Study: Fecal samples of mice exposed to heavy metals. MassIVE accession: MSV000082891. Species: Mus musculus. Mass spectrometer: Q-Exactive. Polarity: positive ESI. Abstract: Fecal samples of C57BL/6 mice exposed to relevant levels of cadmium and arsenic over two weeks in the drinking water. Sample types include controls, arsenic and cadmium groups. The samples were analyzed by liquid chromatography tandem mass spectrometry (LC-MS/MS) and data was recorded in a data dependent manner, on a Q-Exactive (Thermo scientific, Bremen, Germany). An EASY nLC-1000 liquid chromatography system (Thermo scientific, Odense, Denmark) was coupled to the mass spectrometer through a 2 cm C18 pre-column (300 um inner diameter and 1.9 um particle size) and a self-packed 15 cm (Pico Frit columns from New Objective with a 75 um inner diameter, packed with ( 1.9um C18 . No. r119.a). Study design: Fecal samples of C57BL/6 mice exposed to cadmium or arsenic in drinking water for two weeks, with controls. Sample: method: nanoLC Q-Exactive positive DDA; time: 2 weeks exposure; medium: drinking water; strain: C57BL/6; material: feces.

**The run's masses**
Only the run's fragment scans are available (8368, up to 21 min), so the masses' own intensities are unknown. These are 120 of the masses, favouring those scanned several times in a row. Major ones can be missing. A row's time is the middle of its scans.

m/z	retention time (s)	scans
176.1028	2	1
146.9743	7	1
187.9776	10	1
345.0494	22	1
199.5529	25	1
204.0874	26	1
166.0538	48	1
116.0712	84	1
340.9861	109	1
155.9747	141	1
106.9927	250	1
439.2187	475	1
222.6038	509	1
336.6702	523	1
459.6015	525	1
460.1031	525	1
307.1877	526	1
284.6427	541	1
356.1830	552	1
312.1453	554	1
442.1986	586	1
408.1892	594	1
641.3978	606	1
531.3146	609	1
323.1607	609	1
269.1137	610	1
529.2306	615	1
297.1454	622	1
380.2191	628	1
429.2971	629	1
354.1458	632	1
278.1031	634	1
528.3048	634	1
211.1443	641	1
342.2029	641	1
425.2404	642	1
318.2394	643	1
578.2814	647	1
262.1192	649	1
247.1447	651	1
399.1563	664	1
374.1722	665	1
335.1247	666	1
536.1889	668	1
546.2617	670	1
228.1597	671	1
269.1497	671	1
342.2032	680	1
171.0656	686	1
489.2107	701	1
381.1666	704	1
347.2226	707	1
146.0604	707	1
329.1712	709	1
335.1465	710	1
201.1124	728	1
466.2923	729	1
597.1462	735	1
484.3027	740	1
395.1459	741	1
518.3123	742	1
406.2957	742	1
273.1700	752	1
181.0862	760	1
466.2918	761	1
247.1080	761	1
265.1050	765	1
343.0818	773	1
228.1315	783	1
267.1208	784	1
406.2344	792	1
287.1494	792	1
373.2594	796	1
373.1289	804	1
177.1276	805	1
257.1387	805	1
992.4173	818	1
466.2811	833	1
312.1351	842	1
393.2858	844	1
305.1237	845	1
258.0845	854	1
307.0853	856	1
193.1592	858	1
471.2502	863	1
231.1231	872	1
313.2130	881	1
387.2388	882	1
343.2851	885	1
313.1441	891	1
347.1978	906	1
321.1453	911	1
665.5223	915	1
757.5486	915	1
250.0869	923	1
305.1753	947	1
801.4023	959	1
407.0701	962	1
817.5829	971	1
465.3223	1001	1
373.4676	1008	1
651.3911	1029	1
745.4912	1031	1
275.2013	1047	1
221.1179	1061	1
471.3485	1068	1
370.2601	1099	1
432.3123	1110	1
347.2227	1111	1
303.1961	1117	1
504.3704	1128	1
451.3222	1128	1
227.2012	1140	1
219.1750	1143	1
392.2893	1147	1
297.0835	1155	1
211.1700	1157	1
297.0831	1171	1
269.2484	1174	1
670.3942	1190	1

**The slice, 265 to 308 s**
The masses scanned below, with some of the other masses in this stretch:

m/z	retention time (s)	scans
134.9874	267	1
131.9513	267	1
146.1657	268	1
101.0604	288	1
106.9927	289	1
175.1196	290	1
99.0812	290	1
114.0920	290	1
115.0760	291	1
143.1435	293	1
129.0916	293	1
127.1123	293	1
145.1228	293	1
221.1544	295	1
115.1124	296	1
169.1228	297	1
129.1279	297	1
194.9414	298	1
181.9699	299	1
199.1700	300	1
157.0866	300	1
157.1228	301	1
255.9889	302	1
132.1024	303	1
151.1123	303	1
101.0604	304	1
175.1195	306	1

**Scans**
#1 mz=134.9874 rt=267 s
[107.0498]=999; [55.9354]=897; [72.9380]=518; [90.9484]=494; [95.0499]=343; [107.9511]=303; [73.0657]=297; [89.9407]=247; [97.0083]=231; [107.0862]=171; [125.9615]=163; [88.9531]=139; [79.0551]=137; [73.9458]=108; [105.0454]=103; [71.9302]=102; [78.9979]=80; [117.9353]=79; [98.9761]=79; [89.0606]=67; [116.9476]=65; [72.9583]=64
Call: Likely inorganic or metal-containing ion.

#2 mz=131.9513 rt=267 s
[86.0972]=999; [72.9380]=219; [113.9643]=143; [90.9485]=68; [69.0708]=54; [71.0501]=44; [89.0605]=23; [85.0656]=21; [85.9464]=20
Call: Reads as iron adduct ion (FeC3H3NNa+). This scan alone may not settle the call.

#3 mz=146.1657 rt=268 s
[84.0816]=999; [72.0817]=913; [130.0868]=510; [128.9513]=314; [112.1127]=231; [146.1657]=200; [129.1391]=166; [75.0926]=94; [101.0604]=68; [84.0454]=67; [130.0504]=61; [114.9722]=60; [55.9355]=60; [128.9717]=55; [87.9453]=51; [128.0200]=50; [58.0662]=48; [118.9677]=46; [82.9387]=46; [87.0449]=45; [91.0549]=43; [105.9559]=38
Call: The ion is C7H20N3+. Much of the strong signal is not assigned to this ion.

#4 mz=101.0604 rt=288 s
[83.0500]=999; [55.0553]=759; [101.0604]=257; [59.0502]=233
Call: The ion is C5H9O2+. Likely class: Lactones.
Assigned peaks: 55.0553 C4H7+ loss of CH2O2; 59.0502 C3H7O+ loss of C2H2O; 83.0500 C5H7O+ loss of H2O; 101.0604 C5H9O2+ precursor

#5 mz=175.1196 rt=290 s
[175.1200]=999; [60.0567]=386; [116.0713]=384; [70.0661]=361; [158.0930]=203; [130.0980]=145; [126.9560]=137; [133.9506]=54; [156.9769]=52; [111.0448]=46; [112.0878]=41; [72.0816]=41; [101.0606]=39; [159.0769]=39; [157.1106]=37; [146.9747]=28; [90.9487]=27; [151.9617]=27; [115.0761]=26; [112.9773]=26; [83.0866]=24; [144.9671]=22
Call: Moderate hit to Arginine, N=C(N)NCCCC(N)C(=O)O; C6H14N4O2 as [M+H]+. The formula is firmer than the structure. Compound class: Carboxylic acids and derivatives.
Assigned peaks: 70.0661 C4H8N+ loss of C2H7N3O2; 72.0816 C4H10N+ loss of C2H5N3O2; 112.0878 C5H10N3+ loss of CH5NO2; 116.0713 C5H10NO2+ loss of CH5N3; 130.0980 C5H12N3O+ loss of CH3NO; 158.0930 C6H12N3O2+ loss of NH3; 175.1200 C6H15N4O2+ precursor

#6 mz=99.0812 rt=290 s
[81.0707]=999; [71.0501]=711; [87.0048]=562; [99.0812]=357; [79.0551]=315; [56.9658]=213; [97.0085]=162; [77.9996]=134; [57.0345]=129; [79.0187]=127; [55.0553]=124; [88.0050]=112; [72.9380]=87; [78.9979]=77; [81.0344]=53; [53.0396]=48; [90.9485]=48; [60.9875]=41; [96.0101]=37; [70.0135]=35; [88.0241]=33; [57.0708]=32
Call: The ion is C6H11O+.
Assigned peaks: 53.0396 C4H5+ loss of C2H6O; 55.0553 C4H7+ loss of C2H4O; 57.0345 C3H5O+ loss of C3H6; 71.0501 C4H7O+ loss of C2H4; 81.0707 C6H9+ loss of H2O; 99.0812 C6H11O+ precursor

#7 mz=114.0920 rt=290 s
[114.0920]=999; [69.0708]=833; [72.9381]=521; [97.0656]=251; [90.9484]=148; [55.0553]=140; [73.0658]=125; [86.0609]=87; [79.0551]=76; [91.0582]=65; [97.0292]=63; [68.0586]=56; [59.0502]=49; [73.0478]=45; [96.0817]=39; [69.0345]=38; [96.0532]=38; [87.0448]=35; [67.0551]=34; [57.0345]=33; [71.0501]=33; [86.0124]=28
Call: The ion is C6H12NO+.
Assigned peaks: 55.0553 C4H7+ loss of C2H5NO; 59.0502 C3H7O+ loss of C3H5N; 67.0551 C5H7+ loss of CH5NO; 69.0345 C4H5O+ loss of C2H7N; 69.0708 C5H9+ loss of CH3NO; 73.0658 C4H9O+ loss of C2H3N; 79.0551 C6H7+ loss of H2O + NH3; 86.0609 C4H8NO+ loss of C2H4; 96.0817 C6H10N+ loss of H2O; 97.0656 C6H9O+ loss of NH3; 114.0920 C6H12NO+ precursor

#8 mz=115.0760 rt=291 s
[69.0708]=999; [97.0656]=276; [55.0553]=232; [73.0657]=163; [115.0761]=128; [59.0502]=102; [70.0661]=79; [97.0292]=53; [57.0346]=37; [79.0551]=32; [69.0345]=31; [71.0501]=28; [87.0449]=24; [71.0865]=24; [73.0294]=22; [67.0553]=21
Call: C6H11O2+; most likely C6H10O2 as [M+H]+. No structure assigned. Likely class: Lactones.
Assigned peaks: 55.0553 C4H7+ loss of C2H4O2; 59.0502 C3H7O+ loss of C3H4O; 69.0708 C5H9+ loss of CH2O2; 73.0657 C4H9O+ loss of C2H2O; 97.0656 C6H9O+ loss of H2O; 115.0761 C6H11O2+ precursor

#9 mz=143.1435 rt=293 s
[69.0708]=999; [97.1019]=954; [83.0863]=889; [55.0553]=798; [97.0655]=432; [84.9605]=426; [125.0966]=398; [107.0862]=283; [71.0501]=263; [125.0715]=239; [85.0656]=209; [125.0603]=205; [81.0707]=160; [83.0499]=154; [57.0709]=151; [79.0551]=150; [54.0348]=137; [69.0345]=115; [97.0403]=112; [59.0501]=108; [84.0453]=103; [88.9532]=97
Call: C9H19O+; most likely C9H18O as [M+H]+. No structure assigned.
Assigned peaks: 55.0553 C4H7+ loss of C5H12O; 57.0709 C4H9+ loss of C5H10O; 59.0501 C3H7O+ loss of C6H12; 69.0708 C5H9+ loss of C4H10O; 71.0501 C4H7O+ loss of C5H12; 81.0707 C6H9+; 83.0863 C6H11+ loss of C3H8O; 85.0656 C5H9O+ loss of C4H10; 97.1019 C7H13+ loss of C2H6O

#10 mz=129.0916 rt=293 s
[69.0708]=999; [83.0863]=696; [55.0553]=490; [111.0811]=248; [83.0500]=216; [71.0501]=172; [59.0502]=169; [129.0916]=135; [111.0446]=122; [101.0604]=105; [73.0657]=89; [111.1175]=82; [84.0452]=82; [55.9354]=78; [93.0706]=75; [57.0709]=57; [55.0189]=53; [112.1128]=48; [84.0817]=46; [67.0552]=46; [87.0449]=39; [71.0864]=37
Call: C7H13O2+; most likely C7H12O2 as [M+H]+. No structure assigned.
Assigned peaks: 55.0189 C3H3O+ loss of C4H10O; 55.0553 C4H7+ loss of C3H6O2; 57.0709 C4H9+ loss of C3H4O2; 59.0502 C3H7O+ loss of C4H6O; 67.0552 C5H7+ loss of C2H6O2; 69.0708 C5H9+ loss of C2H4O2; 71.0501 C4H7O+ loss of C3H6O; 73.0657 C4H9O+ loss of C3H4O; 83.0500 C5H7O+ loss of C2H6O; 83.0863 C6H11+ loss of CH2O2; 93.0706 C7H9+ loss of 2 H2O; 101.0604 C5H9O2+ loss of C2H4; 111.0811 C7H11O+ loss of H2O; 129.0916 C7H13O2+ precursor

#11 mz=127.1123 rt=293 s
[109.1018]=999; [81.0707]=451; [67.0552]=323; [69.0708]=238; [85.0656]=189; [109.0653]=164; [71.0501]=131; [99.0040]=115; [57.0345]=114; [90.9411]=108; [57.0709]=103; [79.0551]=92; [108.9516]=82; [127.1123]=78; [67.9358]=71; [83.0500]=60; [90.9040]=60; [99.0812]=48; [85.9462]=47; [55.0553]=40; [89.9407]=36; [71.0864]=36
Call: The ion is C8H15O+.
Assigned peaks: 55.0553 C4H7+ loss of C4H8O; 57.0345 C3H5O+ loss of C5H10; 57.0709 C4H9+ loss of C4H6O; 67.0552 C5H7+ loss of C3H8O; 69.0708 C5H9+ loss of C3H6O; 71.0501 C4H7O+ loss of C4H8; 79.0551 C6H7+; 81.0707 C6H9+ loss of C2H6O; 83.0500 C5H7O+ loss of C3H8; 85.0656 C5H9O+ loss of C3H6; 99.0812 C6H11O+ loss of C2H4; 109.1018 C8H13+ loss of H2O; 127.1123 C8H15O+ precursor

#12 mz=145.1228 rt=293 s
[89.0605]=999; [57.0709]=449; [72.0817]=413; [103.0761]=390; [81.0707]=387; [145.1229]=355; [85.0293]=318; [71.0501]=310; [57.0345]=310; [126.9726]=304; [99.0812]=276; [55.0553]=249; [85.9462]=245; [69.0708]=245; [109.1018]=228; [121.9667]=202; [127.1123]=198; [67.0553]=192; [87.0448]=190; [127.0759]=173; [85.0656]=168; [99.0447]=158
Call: C8H17O2+; most likely C8H16O2 as [M+H]+. No structure assigned.
Candidates for C8H16O2 [M+H]+, with the chance of each: 0.40 octanoate, CCCCCCCC(=O)O; 0.12 5-Methylheptanoic acid, CCC(C)CCCC(=O)O; 0.09 2-propylpent-1-ene-1,1-diolate, CCCC(CCC)=C(O)O; 0.08 6-Methylheptanoic acid, CC(C)CCCCC(=O)O; 0.05 2-Methylheptanoic acid, CCCCCC(C)C(=O)O; 0.26 none of these
Assigned peaks: 55.0553 C4H7+ loss of C4H10O2; 57.0345 C3H5O+ loss of C5H12O; 57.0709 C4H9+ loss of C4H8O2; 67.0553 C5H7+; 69.0708 C5H9+ loss of C3H8O2; 71.0501 C4H7O+ loss of C4H10O; 81.0707 C6H9+; 85.0656 C5H9O+ loss of C3H8O; 87.0448 C4H7O2+ loss of C4H10; 99.0812 C6H11O+ loss of C2H6O; 103.0761 C5H11O2+ loss of C3H6; 109.1018 C8H13+ loss of 2 H2O; 127.1123 C8H15O+ loss of H2O; 145.1229 C8H17O2+ precursor

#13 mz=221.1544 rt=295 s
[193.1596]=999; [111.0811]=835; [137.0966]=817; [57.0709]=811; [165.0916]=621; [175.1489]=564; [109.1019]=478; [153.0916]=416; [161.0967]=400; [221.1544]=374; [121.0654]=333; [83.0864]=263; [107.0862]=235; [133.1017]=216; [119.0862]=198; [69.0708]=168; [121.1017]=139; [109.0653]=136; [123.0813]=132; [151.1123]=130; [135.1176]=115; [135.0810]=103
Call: The ion is C14H21O2+.
Assigned peaks: 57.0709 C4H9+ loss of C10H12O2; 69.0708 C5H9+ loss of C9H12O2; 83.0864 C6H11+ loss of C8H10O2; 107.0862 C8H11+ loss of C6H10O2; 109.0653 C7H9O+ loss of C7H12O; 109.1019 C8H13+ loss of C6H8O2; 111.0811 C7H11O+ loss of C7H10O; 119.0862 C9H11+ loss of C5H10O2; 121.0654 C8H9O+ loss of C6H12O; 121.1017 C9H13+ loss of C5H8O2; 123.0813 C8H11O+ loss of C6H10O; 133.1017 C10H13+ loss of C4H8O2; 135.0810 C9H11O+ loss of C5H10O; 135.1176 C10H15+ loss of C4H6O2; 137.0966 C9H13O+ loss of C5H8O; 151.1123 C10H15O+ loss of C4H6O; 153.0916 C9H13O2+ loss of C5H8; 161.0967 C11H13O+ loss of C3H8O; 165.0916 C10H13O2+ loss of C4H8; 175.1489 C13H19+ loss of CH2O2; 193.1596 C13H21O+ loss of CO; 221.1544 C14H21O2+ precursor

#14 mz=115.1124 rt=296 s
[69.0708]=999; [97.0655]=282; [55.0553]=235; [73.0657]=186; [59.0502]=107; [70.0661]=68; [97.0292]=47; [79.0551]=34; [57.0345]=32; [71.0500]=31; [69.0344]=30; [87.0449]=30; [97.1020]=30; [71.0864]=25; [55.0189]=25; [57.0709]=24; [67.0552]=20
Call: C7H15O+; most likely C7H14O as [M+H]+. No structure assigned. Likely class: Organooxygen compounds.
Assigned peaks: 55.0553 C4H7+ loss of C3H8O; 59.0502 C3H7O+ loss of C4H8; 69.0708 C5H9+ loss of C2H6O; 73.0657 C4H9O+ loss of C3H6

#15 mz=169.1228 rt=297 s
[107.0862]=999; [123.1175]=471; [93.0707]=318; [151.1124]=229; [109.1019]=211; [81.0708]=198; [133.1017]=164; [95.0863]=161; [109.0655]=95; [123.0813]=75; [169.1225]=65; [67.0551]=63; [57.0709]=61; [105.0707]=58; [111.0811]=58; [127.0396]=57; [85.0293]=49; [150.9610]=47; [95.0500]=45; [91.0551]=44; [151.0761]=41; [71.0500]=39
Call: C10H17O2+; most likely C10H16O2 as [M+H]+. No structure assigned.
Assigned peaks: 57.0709 C4H9+ loss of C6H8O2; 67.0551 C5H7+ loss of C5H10O2; 81.0708 C6H9+ loss of C4H8O2; 85.0293 C4H5O2+ loss of C6H12; 91.0551 C7H7+; 93.0707 C7H9+ loss of C3H8O2; 95.0500 C6H7O+ loss of C4H10O; 95.0863 C7H11+ loss of C3H6O2; 105.0707 C8H9+; 107.0862 C8H11+ loss of C2H6O2; 109.0655 C7H9O+ loss of C3H8O; 109.1019 C8H13+ loss of C2H4O2; 111.0811 C7H11O+ loss of C3H6O; 123.0813 C8H11O+ loss of C2H6O; 123.1175 C9H15+ loss of CH2O2; 133.1017 C10H13+ loss of 2 H2O; 151.1124 C10H15O+ loss of H2O; 169.1225 C10H17O2+ precursor

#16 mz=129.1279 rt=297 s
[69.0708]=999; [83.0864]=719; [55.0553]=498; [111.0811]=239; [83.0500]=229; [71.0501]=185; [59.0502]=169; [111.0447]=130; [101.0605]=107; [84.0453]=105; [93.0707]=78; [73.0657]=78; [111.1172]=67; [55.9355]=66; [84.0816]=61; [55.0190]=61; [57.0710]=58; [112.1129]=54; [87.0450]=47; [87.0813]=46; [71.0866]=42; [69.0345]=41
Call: C8H17O+; most likely C8H16O as [M+H]+. No structure assigned.
Candidates for C8H16O [M+H]+, with the chance of each: 0.11 1-Octen-3-ol, C=CC(O)CCCCC; 0.03 3,4-dimethylhexanal, CCC(C)C(C)CC=O; 0.86 none of these
Assigned peaks: 55.0553 C4H7+ loss of C4H10O; 57.0710 C4H9+ loss of C4H8O; 59.0502 C3H7O+ loss of C5H10; 69.0708 C5H9+ loss of C3H8O; 71.0501 C4H7O+ loss of C4H10; 71.0866 C5H11+ loss of C3H6O; 73.0657 C4H9O+ loss of C4H8; 83.0864 C6H11+ loss of C2H6O; 87.0813 C5H11O+ loss of C3H6; 111.1172 C8H15+ loss of H2O

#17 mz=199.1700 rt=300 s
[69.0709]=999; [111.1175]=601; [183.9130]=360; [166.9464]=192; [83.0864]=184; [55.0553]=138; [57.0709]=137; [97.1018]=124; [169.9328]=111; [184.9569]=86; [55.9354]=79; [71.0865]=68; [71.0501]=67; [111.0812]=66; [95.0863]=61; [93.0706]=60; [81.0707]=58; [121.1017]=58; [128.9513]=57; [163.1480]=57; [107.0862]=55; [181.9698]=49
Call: The ion is C12H23O2+.
Candidates for C12H22O2 [M+H]+, with the chance of each: 0.10 5-Dodecanolide, CCCCCCCC1CCCC(=O)O1; 0.07 Citronellyl acetate, CC(=O)OCCC(C)CCC=C(C)C; 0.83 none of these
Assigned peaks: 55.0553 C4H7+ loss of C8H16O2; 57.0709 C4H9+ loss of C8H14O2; 69.0709 C5H9+ loss of C7H14O2; 71.0501 C4H7O+ loss of C8H16O; 71.0865 C5H11+ loss of C7H12O2; 81.0707 C6H9+ loss of C6H14O2; 83.0864 C6H11+ loss of C6H12O2; 93.0706 C7H9+; 95.0863 C7H11+ loss of C5H12O2; 97.1018 C7H13+ loss of C5H10O2; 107.0862 C8H11+; 111.0812 C7H11O+ loss of C5H12O; 111.1175 C8H15+ loss of C4H8O2; 121.1017 C9H13+

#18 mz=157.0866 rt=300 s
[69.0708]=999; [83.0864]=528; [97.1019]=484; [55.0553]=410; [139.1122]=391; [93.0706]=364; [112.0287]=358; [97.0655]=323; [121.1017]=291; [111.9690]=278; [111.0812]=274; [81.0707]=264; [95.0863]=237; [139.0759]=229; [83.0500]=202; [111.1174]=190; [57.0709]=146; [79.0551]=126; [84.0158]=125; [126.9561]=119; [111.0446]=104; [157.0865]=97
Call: The ion is C8H13O3+.
Assigned peaks: 55.0553 C4H7+ loss of C4H6O3; 57.0709 C4H9+ loss of C4H4O3; 69.0708 C5H9+ loss of C3H4O3; 79.0551 C6H7+ loss of C2H6O3; 81.0707 C6H9+ loss of C2H4O3; 83.0500 C5H7O+ loss of C3H6O2; 83.0864 C6H11+ loss of C2H2O3; 93.0706 C7H9+ loss of CH2O2 + H2O; 95.0863 C7H11+ loss of CH2O3; 97.0655 C6H9O+ loss of C2H4O2; 111.0446 C6H7O2+ loss of C2H6O; 111.0812 C7H11O+ loss of CH2O2; 139.0759 C8H11O2+ loss of H2O; 157.0865 C8H13O3+ precursor

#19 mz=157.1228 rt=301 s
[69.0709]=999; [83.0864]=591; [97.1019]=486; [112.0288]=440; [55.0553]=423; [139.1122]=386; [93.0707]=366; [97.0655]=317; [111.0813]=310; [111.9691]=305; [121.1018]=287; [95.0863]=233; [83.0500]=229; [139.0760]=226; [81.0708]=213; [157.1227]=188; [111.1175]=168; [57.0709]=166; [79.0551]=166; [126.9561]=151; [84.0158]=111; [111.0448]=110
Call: C9H17O2+; most likely C9H16O2 as [M+H]+. No structure assigned.
Candidates for C9H16O2 [M+H]+, with the chance of each: 0.06 Hept-trans-2-en-1-yl acetate, CCCCC=CCOC(C)=O; 0.05 hex-2-en-1-yl propanoate, CCCC=CCOC(=O)CC; 0.05 Delta-nonalactone, CCCCC1CCCC(=O)O1; 0.03 Allyl hexanoate, C=CCOC(=O)CCCCC; 0.81 none of these
Assigned peaks: 55.0553 C4H7+ loss of C5H10O2; 57.0709 C4H9+ loss of C5H8O2; 69.0709 C5H9+ loss of C4H8O2; 79.0551 C6H7+; 81.0708 C6H9+ loss of C3H8O2; 83.0500 C5H7O+ loss of C4H10O; 83.0864 C6H11+ loss of C3H6O2; 93.0707 C7H9+; 95.0863 C7H11+ loss of C2H6O2; 97.0655 C6H9O+ loss of C3H8O; 97.1019 C7H13+ loss of C2H4O2; 111.0813 C7H11O+ loss of C2H6O; 111.1175 C8H15+ loss of CH2O2; 121.1018 C9H13+ loss of 2 H2O; 139.1122 C9H15O+ loss of H2O; 157.1227 C9H17O2+ precursor

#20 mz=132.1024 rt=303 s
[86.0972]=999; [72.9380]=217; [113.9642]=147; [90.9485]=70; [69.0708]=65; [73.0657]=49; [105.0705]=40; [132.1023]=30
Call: C6H14NO2+; most likely C6H13NO2 as [M+H]+. No structure assigned. Likely class: Carboxylic acids and derivatives.
Candidates for C6H13NO2 [M+H]+, with the chance of each: 0.25 Leucine, CC(C)CC(N)C(=O)O; 0.11 Isoleucine, CCC(C)C(N)C(=O)O; 0.03 Norleucine, CCCCC(N)C(=O)O; 0.61 none of these
Assigned peaks: 69.0708 C5H9+ loss of CH5NO2; 73.0657 C4H9O+ loss of C2H5NO; 86.0972 C5H12N+ loss of CH2O2; 132.1023 C6H14NO2+ precursor

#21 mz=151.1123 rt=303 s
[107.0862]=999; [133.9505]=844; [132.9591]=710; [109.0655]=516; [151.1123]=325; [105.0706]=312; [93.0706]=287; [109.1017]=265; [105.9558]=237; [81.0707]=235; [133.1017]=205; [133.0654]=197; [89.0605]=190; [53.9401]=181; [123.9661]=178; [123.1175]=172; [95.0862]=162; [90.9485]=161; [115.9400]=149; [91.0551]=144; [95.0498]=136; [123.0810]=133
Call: The ion is C10H15O+.
Assigned peaks: 81.0707 C6H9+ loss of C4H6O; 91.0551 C7H7+ loss of C3H8O; 93.0706 C7H9+ loss of C3H6O; 95.0498 C6H7O+ loss of C4H8; 95.0862 C7H11+ loss of C3H4O; 105.0706 C8H9+ loss of C2H6O; 107.0862 C8H11+ loss of C2H4O; 109.0655 C7H9O+ loss of C3H6; 109.1017 C8H13+ loss of C2H2O; 123.0810 C8H11O+ loss of C2H4; 123.1175 C9H15+ loss of CO; 133.1017 C10H13+ loss of H2O; 151.1123 C10H15O+ precursor

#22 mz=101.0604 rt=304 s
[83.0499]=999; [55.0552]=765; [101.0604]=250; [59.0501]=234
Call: The ion is C5H9O2+. Likely class: Lactones.
Assigned peaks: 55.0552 C4H7+ loss of CH2O2; 59.0501 C3H7O+ loss of C2H2O; 83.0499 C5H7O+ loss of H2O; 101.0604 C5H9O2+ precursor

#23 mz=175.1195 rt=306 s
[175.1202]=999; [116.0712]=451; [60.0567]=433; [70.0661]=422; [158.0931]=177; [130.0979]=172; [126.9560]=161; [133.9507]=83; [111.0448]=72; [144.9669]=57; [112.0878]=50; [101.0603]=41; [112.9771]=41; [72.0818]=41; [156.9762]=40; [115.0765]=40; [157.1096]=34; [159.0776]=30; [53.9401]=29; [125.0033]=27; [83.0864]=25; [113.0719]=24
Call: Level 3: C6H14N4O2 | [M+H]+ | Arginine or isomer | N=C(N)NCCCC(N)C(=O)O. Class: Organic acids and derivatives / Carboxylic acids and derivatives.
Assigned peaks: 70.0661 C4H8N+ loss of C2H7N3O2; 72.0818 C4H10N+ loss of C2H5N3O2; 112.0878 C5H10N3+ loss of CH5NO2; 116.0712 C5H10NO2+ loss of CH5N3; 130.0979 C5H12N3O+ loss of CH3NO; 157.1096 C6H13N4O+ loss of H2O; 158.0931 C6H12N3O2+ loss of NH3; 175.1202 C6H15N4O2+ precursor

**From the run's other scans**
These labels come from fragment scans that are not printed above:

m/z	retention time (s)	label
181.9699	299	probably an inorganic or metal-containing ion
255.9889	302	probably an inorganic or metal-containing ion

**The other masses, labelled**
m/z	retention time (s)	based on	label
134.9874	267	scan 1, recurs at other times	probably an inorganic or metal-containing ion (perhaps background, or a peak's tail)
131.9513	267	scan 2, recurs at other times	probably an iron adduct ion (perhaps background, or a peak's tail)
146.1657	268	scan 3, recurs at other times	probably C7H20N3+ (the spectrum may be mixed) (perhaps background, or a peak's tail)
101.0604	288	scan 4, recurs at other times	C5H9O2+ (perhaps background, or a peak's tail)
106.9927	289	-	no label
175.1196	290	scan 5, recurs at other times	tentatively Arginine or an isomer, C6H14N4O2 [M+H]+ (perhaps background, or a peak's tail)
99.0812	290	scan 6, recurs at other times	C6H11O+ (perhaps background, or a peak's tail)
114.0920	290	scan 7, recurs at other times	C6H12NO+ (perhaps background, or a peak's tail)
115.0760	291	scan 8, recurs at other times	probably C6H10O2 [M+H]+ (perhaps background, or a peak's tail)
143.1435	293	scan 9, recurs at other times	probably C9H18O [M+H]+ (perhaps background, or a peak's tail)
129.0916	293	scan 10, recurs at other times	probably C7H12O2 [M+H]+ (perhaps background, or a peak's tail)
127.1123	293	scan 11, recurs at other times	C8H15O+ (perhaps background, or a peak's tail)
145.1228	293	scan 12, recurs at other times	probably C8H16O2 [M+H]+ (perhaps background, or a peak's tail)
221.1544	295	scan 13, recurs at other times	C14H21O2+ (perhaps background, or a peak's tail)
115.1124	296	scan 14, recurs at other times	probably C7H14O [M+H]+ (perhaps background, or a peak's tail)
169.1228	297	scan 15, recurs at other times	probably C10H16O2 [M+H]+ (perhaps background, or a peak's tail)
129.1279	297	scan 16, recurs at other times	probably C8H16O [M+H]+ (perhaps background, or a peak's tail)
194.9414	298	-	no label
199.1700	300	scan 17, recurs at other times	C12H23O2+ (perhaps background, or a peak's tail)
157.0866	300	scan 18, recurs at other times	C8H13O3+ (perhaps background, or a peak's tail)
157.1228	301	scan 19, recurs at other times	probably C9H16O2 [M+H]+ (perhaps background, or a peak's tail)
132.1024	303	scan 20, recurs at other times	probably C6H13NO2 [M+H]+ (perhaps background, or a peak's tail)
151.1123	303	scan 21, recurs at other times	C10H15O+ (perhaps background, or a peak's tail)
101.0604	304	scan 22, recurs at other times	C5H9O2+ (perhaps background, or a peak's tail)
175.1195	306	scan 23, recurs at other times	tentatively Arginine or an isomer, C6H14N4O2 [M+H]+ (perhaps background, or a peak's tail)